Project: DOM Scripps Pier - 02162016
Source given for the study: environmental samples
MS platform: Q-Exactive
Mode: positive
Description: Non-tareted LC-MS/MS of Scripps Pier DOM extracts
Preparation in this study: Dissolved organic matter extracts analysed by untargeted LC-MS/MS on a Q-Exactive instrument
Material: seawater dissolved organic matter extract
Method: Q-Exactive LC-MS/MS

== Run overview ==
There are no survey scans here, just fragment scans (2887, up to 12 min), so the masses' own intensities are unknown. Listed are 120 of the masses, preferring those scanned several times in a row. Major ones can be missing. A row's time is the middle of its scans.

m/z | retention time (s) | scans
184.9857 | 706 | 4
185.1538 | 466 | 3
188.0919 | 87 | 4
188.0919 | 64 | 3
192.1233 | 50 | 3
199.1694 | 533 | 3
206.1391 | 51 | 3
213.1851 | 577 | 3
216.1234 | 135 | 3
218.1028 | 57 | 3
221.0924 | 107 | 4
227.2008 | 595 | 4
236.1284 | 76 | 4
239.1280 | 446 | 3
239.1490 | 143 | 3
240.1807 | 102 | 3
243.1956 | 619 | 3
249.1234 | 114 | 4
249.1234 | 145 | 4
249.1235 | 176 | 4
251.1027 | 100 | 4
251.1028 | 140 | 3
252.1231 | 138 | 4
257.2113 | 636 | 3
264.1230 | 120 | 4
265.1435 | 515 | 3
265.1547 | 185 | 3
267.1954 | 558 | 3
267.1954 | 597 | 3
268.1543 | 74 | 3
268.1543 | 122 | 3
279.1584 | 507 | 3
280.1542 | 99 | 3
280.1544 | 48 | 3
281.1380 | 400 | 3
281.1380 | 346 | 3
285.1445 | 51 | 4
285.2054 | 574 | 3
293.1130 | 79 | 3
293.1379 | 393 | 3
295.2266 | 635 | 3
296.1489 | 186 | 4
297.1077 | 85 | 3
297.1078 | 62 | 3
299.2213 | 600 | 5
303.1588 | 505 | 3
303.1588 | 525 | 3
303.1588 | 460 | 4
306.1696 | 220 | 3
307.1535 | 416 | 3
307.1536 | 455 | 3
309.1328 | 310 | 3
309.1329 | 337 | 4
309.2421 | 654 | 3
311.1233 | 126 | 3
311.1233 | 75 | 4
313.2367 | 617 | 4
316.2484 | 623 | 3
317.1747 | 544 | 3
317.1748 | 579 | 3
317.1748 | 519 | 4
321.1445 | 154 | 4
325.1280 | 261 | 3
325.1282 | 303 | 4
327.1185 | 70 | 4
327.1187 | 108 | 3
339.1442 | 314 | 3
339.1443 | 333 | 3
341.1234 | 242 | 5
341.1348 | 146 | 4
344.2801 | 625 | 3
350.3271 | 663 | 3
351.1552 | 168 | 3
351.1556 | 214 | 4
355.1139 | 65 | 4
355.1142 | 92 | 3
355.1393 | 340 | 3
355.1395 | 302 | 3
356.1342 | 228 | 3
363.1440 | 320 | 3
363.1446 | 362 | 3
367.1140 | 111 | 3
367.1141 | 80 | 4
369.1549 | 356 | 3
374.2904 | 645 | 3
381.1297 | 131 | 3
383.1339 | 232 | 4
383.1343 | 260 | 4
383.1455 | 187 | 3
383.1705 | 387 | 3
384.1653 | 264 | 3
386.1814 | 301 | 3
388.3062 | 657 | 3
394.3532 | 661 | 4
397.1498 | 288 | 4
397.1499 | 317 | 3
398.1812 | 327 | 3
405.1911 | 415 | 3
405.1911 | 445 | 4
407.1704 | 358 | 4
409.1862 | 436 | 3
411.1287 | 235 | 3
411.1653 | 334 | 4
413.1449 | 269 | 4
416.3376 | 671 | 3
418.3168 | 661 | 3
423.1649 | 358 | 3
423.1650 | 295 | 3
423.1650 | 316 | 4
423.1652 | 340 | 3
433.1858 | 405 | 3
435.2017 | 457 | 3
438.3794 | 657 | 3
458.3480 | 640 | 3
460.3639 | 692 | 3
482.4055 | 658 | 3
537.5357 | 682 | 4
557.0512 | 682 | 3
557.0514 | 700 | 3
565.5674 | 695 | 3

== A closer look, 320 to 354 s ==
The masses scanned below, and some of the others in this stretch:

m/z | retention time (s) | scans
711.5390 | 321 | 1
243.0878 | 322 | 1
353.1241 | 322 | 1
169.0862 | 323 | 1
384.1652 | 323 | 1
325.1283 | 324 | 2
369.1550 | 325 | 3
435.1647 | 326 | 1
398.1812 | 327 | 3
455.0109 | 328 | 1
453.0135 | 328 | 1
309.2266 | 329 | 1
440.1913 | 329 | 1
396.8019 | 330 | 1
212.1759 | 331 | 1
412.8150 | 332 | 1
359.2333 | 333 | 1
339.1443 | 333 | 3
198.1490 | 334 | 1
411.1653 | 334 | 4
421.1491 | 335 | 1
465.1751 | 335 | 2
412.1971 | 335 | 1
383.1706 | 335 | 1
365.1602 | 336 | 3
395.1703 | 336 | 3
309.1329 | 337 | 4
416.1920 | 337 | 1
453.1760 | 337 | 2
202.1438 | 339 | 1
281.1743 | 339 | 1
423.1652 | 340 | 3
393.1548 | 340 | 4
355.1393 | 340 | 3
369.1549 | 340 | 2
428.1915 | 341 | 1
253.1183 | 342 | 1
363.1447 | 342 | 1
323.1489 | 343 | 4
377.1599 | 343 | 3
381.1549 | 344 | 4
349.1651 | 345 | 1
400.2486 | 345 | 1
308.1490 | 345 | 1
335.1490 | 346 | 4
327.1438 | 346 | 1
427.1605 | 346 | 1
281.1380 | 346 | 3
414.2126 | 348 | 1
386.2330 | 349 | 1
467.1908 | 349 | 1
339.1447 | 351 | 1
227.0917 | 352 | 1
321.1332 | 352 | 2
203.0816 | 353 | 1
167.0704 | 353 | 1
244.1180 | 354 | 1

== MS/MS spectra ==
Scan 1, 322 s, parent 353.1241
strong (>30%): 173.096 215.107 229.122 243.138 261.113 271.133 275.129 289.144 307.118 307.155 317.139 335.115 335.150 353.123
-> Likely formula C17H20O8 ([M+H]+, ion C17H21O8+).
Peak assignments: 173.096 C12H13O+ | 215.107 C14H15O2+ | 229.122 C15H17O2+ | 261.113 C15H17O4+ (loss of C2H4O4) | 275.129 C16H19O4+ (loss of CH2O4) | 307.118 C16H19O6+ (loss of CH2O2) | 353.123 C17H21O8+ precursor

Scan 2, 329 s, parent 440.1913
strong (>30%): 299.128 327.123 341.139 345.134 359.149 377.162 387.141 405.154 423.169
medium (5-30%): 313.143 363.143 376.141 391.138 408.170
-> The ion is C21H30NO9+.
Peak assignments: 299.128 C18H19O4+ | 313.143 C19H21O4+ | 327.123 C19H19O5+ | 341.139 C20H21O5+ | 345.134 C19H21O6+ | 359.149 C20H23O6+ | 391.138 C20H23O8+ | 405.154 C21H25O8+ (loss of H2O + NH3)

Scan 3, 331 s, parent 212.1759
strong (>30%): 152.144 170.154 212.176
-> Likely formula C11H21N3O ([M+H]+, ion C11H22N3O+).
Peak assignments: 152.144 C10H18N+ (loss of CH4N2O) | 170.154 C10H20NO+ (loss of CH2N2) | 212.176 C11H22N3O+ precursor

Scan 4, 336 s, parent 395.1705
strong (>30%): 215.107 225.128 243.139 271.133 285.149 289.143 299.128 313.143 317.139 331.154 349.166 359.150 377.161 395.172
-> The ion is C20H27O8+. Class: Prenol lipids.
Peak assignments: 215.107 C14H15O2+ | 225.128 C16H17O+ | 243.139 C16H19O2+ | 271.133 C17H19O3+ | 285.149 C18H21O3+ | 289.143 C17H21O4+ | 299.128 C18H19O4+ | 313.143 C19H21O4+ | 317.139 C18H21O5+ (loss of C2H6O3) | 331.154 C19H23O5+ (loss of CH2O2 + H2O) | 359.150 C20H23O6+ (loss of 2 H2O) | 377.161 C20H25O7+ (loss of H2O) | 395.172 C20H27O8+ precursor

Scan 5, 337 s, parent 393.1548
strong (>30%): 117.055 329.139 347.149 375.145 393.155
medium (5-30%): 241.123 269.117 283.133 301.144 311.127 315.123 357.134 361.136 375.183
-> The ion is C20H25O8+.
Peak assignments: 117.055 C5H9O3+ | 241.123 C16H17O2+ | 269.117 C17H17O3+ | 283.133 C18H19O3+ | 301.144 C18H21O4+ (loss of C2H4O4) | 311.127 C19H19O4+ | 315.123 C18H19O5+ (loss of C2H6O3) | 329.139 C19H21O5+ (loss of CH2O2 + H2O) | 347.149 C19H23O6+ (loss of CH2O2) | 357.134 C20H21O6+ (loss of 2 H2O) | 375.145 C20H23O7+ (loss of H2O) | 393.155 C20H25O8+ precursor

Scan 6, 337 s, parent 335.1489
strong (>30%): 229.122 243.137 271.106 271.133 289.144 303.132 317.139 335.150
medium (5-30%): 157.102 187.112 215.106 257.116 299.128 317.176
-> The ion is C18H23O6+.
Peak assignments: 157.102 C12H13+ | 187.112 C13H15O+ | 215.106 C14H15O2+ | 271.133 C17H19O3+ (loss of CH2O2 + H2O) | 289.144 C17H21O4+ (loss of CH2O2) | 299.128 C18H19O4+ (loss of 2 H2O) | 317.139 C18H21O5+ (loss of H2O) | 335.150 C18H23O6+ precursor

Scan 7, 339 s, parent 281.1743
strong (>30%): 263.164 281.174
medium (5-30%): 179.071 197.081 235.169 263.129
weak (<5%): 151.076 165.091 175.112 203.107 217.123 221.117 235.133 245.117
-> Likely formula C16H24O4 ([M+H]+, ion C16H25O4+).
Peak assignments: 151.076 C9H11O2+ | 165.091 C10H13O2+ | 175.112 C12H15O+ | 179.071 C10H11O3+ | 197.081 C10H13O4+ (loss of C6H12) | 203.107 C13H15O2+ | 217.123 C14H17O2+ | 235.133 C14H19O3+ (loss of C2H6O) | 235.169 C15H23O2+ (loss of CH2O2) | 263.164 C16H23O3+ (loss of H2O) | 281.174 C16H25O4+ precursor

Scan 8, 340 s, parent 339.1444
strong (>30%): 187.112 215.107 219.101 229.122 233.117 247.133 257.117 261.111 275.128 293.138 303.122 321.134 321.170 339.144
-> Likely formula C17H22O7 ([M+H]+, ion C17H23O7+).
Peak assignments: 187.112 C13H15O+ | 215.107 C14H15O2+ | 219.101 C13H15O3+ | 229.122 C15H17O2+ | 233.117 C14H17O3+ | 247.133 C15H19O3+ (loss of C2H4O4) | 257.117 C16H17O3+ | 275.128 C16H19O4+ (loss of CH2O2 + H2O) | 293.138 C16H21O5+ (loss of CH2O2) | 321.134 C17H21O6+ (loss of H2O) | 339.144 C17H23O7+ precursor

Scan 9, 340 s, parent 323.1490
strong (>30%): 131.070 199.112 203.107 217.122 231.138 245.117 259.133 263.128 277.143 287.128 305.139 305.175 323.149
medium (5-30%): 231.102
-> The ion is C17H23O6+.
Peak assignments: 131.070 C6H11O3+ | 199.112 C14H15O+ | 203.107 C13H15O2+ | 217.122 C14H17O2+ | 231.102 C14H15O3+ (loss of C3H8O3) | 231.138 C15H19O2+ (loss of C2H4O4) | 245.117 C15H17O3+ (loss of C2H6O3) | 259.133 C16H19O3+ (loss of CH2O2 + H2O) | 263.128 C15H19O4+ (loss of C2H4O2) | 277.143 C16H21O4+ (loss of CH2O2) | 287.128 C17H19O4+ (loss of 2 H2O) | 305.139 C17H21O5+ (loss of H2O) | 323.149 C17H23O6+ precursor

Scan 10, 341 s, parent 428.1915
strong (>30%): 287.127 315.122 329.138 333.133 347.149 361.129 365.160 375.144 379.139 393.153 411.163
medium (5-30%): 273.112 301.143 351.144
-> Likely formula C20H26O9 ([M+NH4]+, ion C20H30NO9+).
Peak assignments: 287.127 C17H19O4+ | 315.122 C18H19O5+ | 329.138 C19H21O5+ | 333.133 C18H21O6+ | 347.149 C19H23O6+ | 351.144 C18H23O7+ (loss of C2H7NO2) | 361.129 C19H21O7+ | 365.160 C19H25O7+ (loss of CH5NO2) | 375.144 C20H23O7+ (loss of 2 H2O + NH3) | 379.139 C19H23O8+

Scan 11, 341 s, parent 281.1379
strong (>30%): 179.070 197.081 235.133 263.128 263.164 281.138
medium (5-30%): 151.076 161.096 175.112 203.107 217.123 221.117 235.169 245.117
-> Likely formula C15H20O5 ([M+H]+, ion C15H21O5+).
Peak assignments: 151.076 C9H11O2+ | 161.096 C11H13O+ | 175.112 C12H15O+ | 179.070 C10H11O3+ | 197.081 C10H13O4+ (loss of C5H8O) | 203.107 C13H15O2+ (loss of C2H6O3) | 217.123 C14H17O2+ (loss of CH2O2 + H2O) | 221.117 C13H17O3+ (loss of C2H4O2) | 235.133 C14H19O3+ (loss of CH2O2) | 263.128 C15H19O4+ (loss of H2O) | 281.138 C15H21O5+ precursor

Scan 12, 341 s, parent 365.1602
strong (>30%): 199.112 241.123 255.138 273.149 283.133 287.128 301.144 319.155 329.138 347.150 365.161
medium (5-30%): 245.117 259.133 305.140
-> The ion is C19H25O7+.
Peak assignments: 199.112 C14H15O+ | 241.123 C16H17O2+ | 245.117 C15H17O3+ | 255.138 C17H19O2+ | 259.133 C16H19O3+ | 273.149 C17H21O3+ (loss of C2H4O4) | 283.133 C18H19O3+ | 287.128 C17H19O4+ (loss of C2H6O3) | 301.144 C18H21O4+ (loss of CH2O2 + H2O) | 305.140 C17H21O5+ (loss of C2H4O2) | 319.155 C18H23O5+ (loss of CH2O2) | 329.138 C19H21O5+ (loss of 2 H2O) | 347.150 C19H23O6+ (loss of H2O) | 365.161 C19H25O7+ precursor

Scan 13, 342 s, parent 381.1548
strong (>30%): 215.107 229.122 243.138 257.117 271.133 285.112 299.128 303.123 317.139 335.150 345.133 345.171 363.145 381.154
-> Likely formula C19H24O8 ([M+H]+, ion C19H25O8+).
Peak assignments: 215.107 C14H15O2+ | 229.122 C15H17O2+ | 243.138 C16H19O2+ | 257.117 C16H17O3+ | 271.133 C17H19O3+ | 285.112 C17H17O4+ | 299.128 C18H19O4+ | 303.123 C17H19O5+ (loss of C2H6O3) | 317.139 C18H21O5+ (loss of CH2O2 + H2O) | 335.150 C18H23O6+ (loss of CH2O2) | 345.133 C19H21O6+ (loss of 2 H2O) | 363.145 C19H23O7+ (loss of H2O) | 381.154 C19H25O8+ precursor

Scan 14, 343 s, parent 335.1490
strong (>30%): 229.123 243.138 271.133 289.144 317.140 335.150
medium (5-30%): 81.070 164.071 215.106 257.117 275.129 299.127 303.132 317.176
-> The ion is C18H23O6+.
Peak assignments: 81.070 C6H9+ | 215.106 C14H15O2+ | 229.123 C15H17O2+ | 243.138 C16H19O2+ (loss of C2H4O4) | 257.117 C16H17O3+ (loss of C2H6O3) | 271.133 C17H19O3+ (loss of CH2O2 + H2O) | 275.129 C16H19O4+ (loss of C2H4O2) | 289.144 C17H21O4+ (loss of CH2O2) | 299.127 C18H19O4+ (loss of 2 H2O) | 317.140 C18H21O5+ (loss of H2O) | 335.150 C18H23O6+ precursor

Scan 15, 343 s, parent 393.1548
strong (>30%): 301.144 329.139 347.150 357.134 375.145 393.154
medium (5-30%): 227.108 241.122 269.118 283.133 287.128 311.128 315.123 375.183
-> The ion is C20H25O8+.
Peak assignments: 227.108 C15H15O2+ | 241.122 C16H17O2+ | 269.118 C17H17O3+ | 283.133 C18H19O3+ | 287.128 C17H19O4+ | 301.144 C18H21O4+ (loss of C2H4O4) | 311.128 C19H19O4+ | 315.123 C18H19O5+ (loss of C2H6O3) | 329.139 C19H21O5+ (loss of CH2O2 + H2O) | 347.150 C19H23O6+ (loss of CH2O2) | 357.134 C20H21O6+ (loss of 2 H2O) | 375.145 C20H23O7+ (loss of H2O) | 393.154 C20H25O8+ precursor

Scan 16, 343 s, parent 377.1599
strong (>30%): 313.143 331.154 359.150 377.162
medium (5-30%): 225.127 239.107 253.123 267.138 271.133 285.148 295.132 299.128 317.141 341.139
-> The ion is C20H25O7+.
Peak assignments: 225.127 C16H17O+ | 239.107 C16H15O2+ | 253.123 C17H17O2+ | 267.138 C18H19O2+ | 271.133 C17H19O3+ | 285.148 C18H21O3+ (loss of C2H4O4) | 299.128 C18H19O4+ (loss of C2H6O3) | 313.143 C19H21O4+ (loss of CH2O2 + H2O) | 331.154 C19H23O5+ (loss of CH2O2) | 341.139 C20H21O5+ (loss of 2 H2O) | 359.150 C20H23O6+ (loss of H2O) | 377.162 C20H25O7+ precursor

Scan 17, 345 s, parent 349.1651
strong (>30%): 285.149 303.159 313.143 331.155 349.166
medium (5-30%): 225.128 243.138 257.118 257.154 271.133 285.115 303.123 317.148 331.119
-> The ion is C19H25O6+.
Peak assignments: 225.128 C16H17O+ | 243.138 C16H19O2+ | 257.118 C16H17O3+ (loss of C3H8O3) | 257.154 C17H21O2+ (loss of C2H4O4) | 271.133 C17H19O3+ (loss of C2H6O3) | 285.149 C18H21O3+ (loss of CH2O2 + H2O) | 303.123 C17H19O5+ (loss of C2H6O) | 303.159 C18H23O4+ (loss of CH2O2) | 313.143 C19H21O4+ (loss of 2 H2O) | 331.155 C19H23O5+ (loss of H2O) | 349.166 C19H25O6+ precursor

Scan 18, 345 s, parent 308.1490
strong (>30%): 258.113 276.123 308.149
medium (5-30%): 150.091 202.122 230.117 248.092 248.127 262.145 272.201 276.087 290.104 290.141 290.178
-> Likely formula C16H21NO5 ([M+H]+, ion C16H22NO5+).
Peak assignments: 150.091 C9H12NO+ | 230.117 C14H16NO2+ (loss of C2H6O3) | 248.092 C13H14NO4+ (loss of C3H8O) | 258.113 C15H16NO3+ | 262.145 C15H20NO3+ (loss of CH2O2) | 276.123 C15H18NO4+ (loss of CH4O) | 308.149 C16H22NO5+ precursor

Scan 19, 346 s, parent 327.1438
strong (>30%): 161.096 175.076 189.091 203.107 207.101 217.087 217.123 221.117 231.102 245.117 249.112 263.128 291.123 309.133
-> Likely formula C16H22O7 ([M+H]+, ion C16H23O7+).
Peak assignments: 161.096 C11H13O+ | 175.076 C11H11O2+ | 189.091 C12H13O2+ | 203.107 C13H15O2+ | 207.101 C12H15O3+ | 217.087 C13H13O3+ | 217.123 C14H17O2+ | 221.117 C13H17O3+ | 231.102 C14H15O3+ | 245.117 C15H17O3+ | 249.112 C14H17O4+ (loss of C2H6O3) | 263.128 C15H19O4+ (loss of CH2O2 + H2O) | 291.123 C16H19O5+ (loss of 2 H2O)

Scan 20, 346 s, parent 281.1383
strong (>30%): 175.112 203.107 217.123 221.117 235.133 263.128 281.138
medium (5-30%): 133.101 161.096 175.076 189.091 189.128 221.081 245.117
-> The ion is C15H21O5+.
Peak assignments: 133.101 C10H13+ | 161.096 C11H13O+ | 175.076 C11H11O2+ | 175.112 C12H15O+ | 189.091 C12H13O2+ (loss of C3H8O3) | 189.128 C13H17O+ (loss of C2H4O4) | 203.107 C13H15O2+ (loss of C2H6O3) | 217.123 C14H17O2+ (loss of CH2O2 + H2O) | 221.081 C12H13O4+ (loss of C3H8O) | 235.133 C14H19O3+ (loss of CH2O2) | 245.117 C15H17O3+ (loss of 2 H2O) | 263.128 C15H19O4+ (loss of H2O) | 281.138 C15H21O5+ precursor

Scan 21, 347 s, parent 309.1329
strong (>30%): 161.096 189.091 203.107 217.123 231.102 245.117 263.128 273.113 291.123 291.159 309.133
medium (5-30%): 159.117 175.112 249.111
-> The ion is C16H21O6+.
Peak assignments: 159.117 C12H15+ | 161.096 C11H13O+ | 175.112 C12H15O+ | 189.091 C12H13O2+ | 203.107 C13H15O2+ | 217.123 C14H17O2+ (loss of C2H4O4) | 231.102 C14H15O3+ (loss of C2H6O3) | 245.117 C15H17O3+ (loss of CH2O2 + H2O) | 263.128 C15H19O4+ (loss of CH2O2) | 273.113 C16H17O4+ (loss of 2 H2O) | 291.123 C16H19O5+ (loss of H2O) | 309.133 C16H21O6+ precursor

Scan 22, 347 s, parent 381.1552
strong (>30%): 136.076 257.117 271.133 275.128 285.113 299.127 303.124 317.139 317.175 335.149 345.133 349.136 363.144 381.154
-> Likely formula C19H24O8 ([M+H]+, ion C19H25O8+).
Peak assignments: 257.117 C16H17O3+ | 271.133 C17H19O3+ | 275.128 C16H19O4+ | 285.113 C17H17O4+ | 299.127 C18H19O4+ | 303.124 C17H19O5+ (loss of C2H6O3) | 317.139 C18H21O5+ (loss of CH2O2 + H2O) | 335.149 C18H23O6+ (loss of CH2O2) | 345.133 C19H21O6+ (loss of 2 H2O) | 363.144 C19H23O7+ (loss of H2O) | 381.154 C19H25O8+ precursor

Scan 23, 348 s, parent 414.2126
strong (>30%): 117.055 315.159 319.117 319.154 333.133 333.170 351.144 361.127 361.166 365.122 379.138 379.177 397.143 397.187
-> Neutral losses: NH3 to 397.187, H2O + NH3 to 379.177. Fragments with one fitting formula: 117.055 C5H9O3+.

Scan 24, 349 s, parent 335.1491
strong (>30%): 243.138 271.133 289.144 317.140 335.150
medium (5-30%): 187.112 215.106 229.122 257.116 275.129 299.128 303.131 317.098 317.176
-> The ion is C18H23O6+.
Peak assignments: 187.112 C13H15O+ | 215.106 C14H15O2+ | 229.122 C15H17O2+ | 243.138 C16H19O2+ (loss of C2H4O4) | 271.133 C17H19O3+ (loss of CH2O2 + H2O) | 275.129 C16H19O4+ (loss of C2H4O2) | 289.144 C17H21O4+ (loss of CH2O2) | 299.128 C18H19O4+ (loss of 2 H2O) | 317.140 C18H21O5+ (loss of H2O) | 335.150 C18H23O6+ precursor

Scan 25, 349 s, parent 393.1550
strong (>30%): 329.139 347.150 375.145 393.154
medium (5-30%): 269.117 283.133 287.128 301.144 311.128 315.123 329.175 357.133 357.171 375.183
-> The ion is C20H25O8+.
Peak assignments: 269.117 C17H17O3+ | 283.133 C18H19O3+ | 287.128 C17H19O4+ | 301.144 C18H21O4+ (loss of C2H4O4) | 311.128 C19H19O4+ | 315.123 C18H19O5+ (loss of C2H6O3) | 329.139 C19H21O5+ (loss of CH2O2 + H2O) | 347.150 C19H23O6+ (loss of CH2O2) | 357.133 C20H21O6+ (loss of 2 H2O) | 375.145 C20H23O7+ (loss of H2O) | 393.154 C20H25O8+ precursor

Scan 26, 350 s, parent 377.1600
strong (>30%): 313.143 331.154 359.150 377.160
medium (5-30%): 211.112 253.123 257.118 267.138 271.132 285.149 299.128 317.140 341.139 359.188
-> The ion is C20H25O7+.
Peak assignments: 211.112 C15H15O+ | 253.123 C17H17O2+ | 257.118 C16H17O3+ | 267.138 C18H19O2+ | 271.132 C17H19O3+ | 285.149 C18H21O3+ (loss of C2H4O4) | 299.128 C18H19O4+ (loss of C2H6O3) | 313.143 C19H21O4+ (loss of CH2O2 + H2O) | 331.154 C19H23O5+ (loss of CH2O2) | 341.139 C20H21O5+ (loss of 2 H2O) | 359.150 C20H23O6+ (loss of H2O) | 377.160 C20H25O7+ precursor

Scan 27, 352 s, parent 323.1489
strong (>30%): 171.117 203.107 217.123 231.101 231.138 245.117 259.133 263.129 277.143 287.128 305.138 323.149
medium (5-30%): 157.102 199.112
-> The ion is C17H23O6+.
Peak assignments: 157.102 C12H13+ | 171.117 C13H15+ | 199.112 C14H15O+ | 203.107 C13H15O2+ | 217.123 C14H17O2+ | 231.101 C14H15O3+ (loss of C3H8O3) | 231.138 C15H19O2+ (loss of C2H4O4) | 245.117 C15H17O3+ (loss of C2H6O3) | 259.133 C16H19O3+ (loss of CH2O2 + H2O) | 263.129 C15H19O4+ (loss of C2H4O2) | 277.143 C16H21O4+ (loss of CH2O2) | 287.128 C17H19O4+ (loss of 2 H2O) | 305.138 C17H21O5+ (loss of H2O) | 323.149 C17H23O6+ precursor

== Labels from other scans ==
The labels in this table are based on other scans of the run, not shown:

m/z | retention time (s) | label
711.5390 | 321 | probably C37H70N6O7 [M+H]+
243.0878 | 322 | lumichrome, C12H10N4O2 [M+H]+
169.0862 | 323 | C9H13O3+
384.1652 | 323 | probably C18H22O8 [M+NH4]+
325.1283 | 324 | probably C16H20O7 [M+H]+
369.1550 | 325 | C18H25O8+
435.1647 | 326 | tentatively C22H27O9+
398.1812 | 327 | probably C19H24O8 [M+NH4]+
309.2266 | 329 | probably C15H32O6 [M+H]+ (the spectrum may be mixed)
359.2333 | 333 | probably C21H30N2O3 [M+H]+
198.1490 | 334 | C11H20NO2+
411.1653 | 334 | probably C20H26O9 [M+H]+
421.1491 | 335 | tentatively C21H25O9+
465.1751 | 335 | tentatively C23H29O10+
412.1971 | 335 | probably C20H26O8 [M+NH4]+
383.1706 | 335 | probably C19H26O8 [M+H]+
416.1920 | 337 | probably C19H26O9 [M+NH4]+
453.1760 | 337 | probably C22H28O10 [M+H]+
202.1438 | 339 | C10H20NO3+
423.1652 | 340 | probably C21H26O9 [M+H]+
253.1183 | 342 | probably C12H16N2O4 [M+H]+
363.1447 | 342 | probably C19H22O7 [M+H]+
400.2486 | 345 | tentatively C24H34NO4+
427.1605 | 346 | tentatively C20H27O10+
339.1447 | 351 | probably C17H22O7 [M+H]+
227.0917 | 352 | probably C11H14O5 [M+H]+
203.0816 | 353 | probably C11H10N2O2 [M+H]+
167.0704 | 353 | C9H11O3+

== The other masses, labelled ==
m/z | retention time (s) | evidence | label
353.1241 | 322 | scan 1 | probably C17H20O8 [M+H]+
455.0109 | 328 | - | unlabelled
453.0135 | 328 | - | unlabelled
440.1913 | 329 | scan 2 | C21H30NO9+
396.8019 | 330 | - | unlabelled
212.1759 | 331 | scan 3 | probably C11H21N3O [M+H]+
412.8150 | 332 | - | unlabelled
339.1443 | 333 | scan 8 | probably C17H22O7 [M+H]+
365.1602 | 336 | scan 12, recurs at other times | C19H25O7+ (perhaps background, or a peak's tail)
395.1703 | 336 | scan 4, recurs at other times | C20H27O8+ (perhaps background, or a peak's tail)
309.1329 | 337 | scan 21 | C16H21O6+
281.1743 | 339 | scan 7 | probably C16H24O4 [M+H]+
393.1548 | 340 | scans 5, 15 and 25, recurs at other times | C20H25O8+ (perhaps background, or a peak's tail)
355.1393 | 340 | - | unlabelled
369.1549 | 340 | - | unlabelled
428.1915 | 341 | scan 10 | probably C20H26O9 [M+NH4]+
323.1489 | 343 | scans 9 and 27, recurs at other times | C17H23O6+ (perhaps background, or a peak's tail)
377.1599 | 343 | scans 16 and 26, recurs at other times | C20H25O7+ (perhaps background, or a peak's tail)
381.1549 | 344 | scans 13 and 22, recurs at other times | probably C19H24O8 [M+H]+ (perhaps background, or a peak's tail)
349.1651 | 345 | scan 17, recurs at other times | C19H25O6+ (perhaps background, or a peak's tail)
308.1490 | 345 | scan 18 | probably C16H21NO5 [M+H]+
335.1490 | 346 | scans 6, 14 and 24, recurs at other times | C18H23O6+ (perhaps background, or a peak's tail)
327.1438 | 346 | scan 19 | probably C16H22O7 [M+H]+
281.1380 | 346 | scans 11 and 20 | probably C15H20O5 [M+H]+
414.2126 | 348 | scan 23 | unlabelled
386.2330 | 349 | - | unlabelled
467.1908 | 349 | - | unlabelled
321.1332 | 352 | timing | probably [M+H-H2O]+ of the molecule that gives 339.1447 (C17H22O7)
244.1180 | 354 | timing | probably [M+NH4]+ of the molecule that gives 227.0917 (C11H14O5)

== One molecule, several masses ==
- At 351 s, 2 masses probably come from one molecule, C17H22O7: 339.1447 [M+H]+ and 321.1332 [M+H-H2O]+.
- At 352 s, 2 masses probably come from one molecule, C11H14O5: 227.0917 [M+H]+ and 244.1180 [M+NH4]+.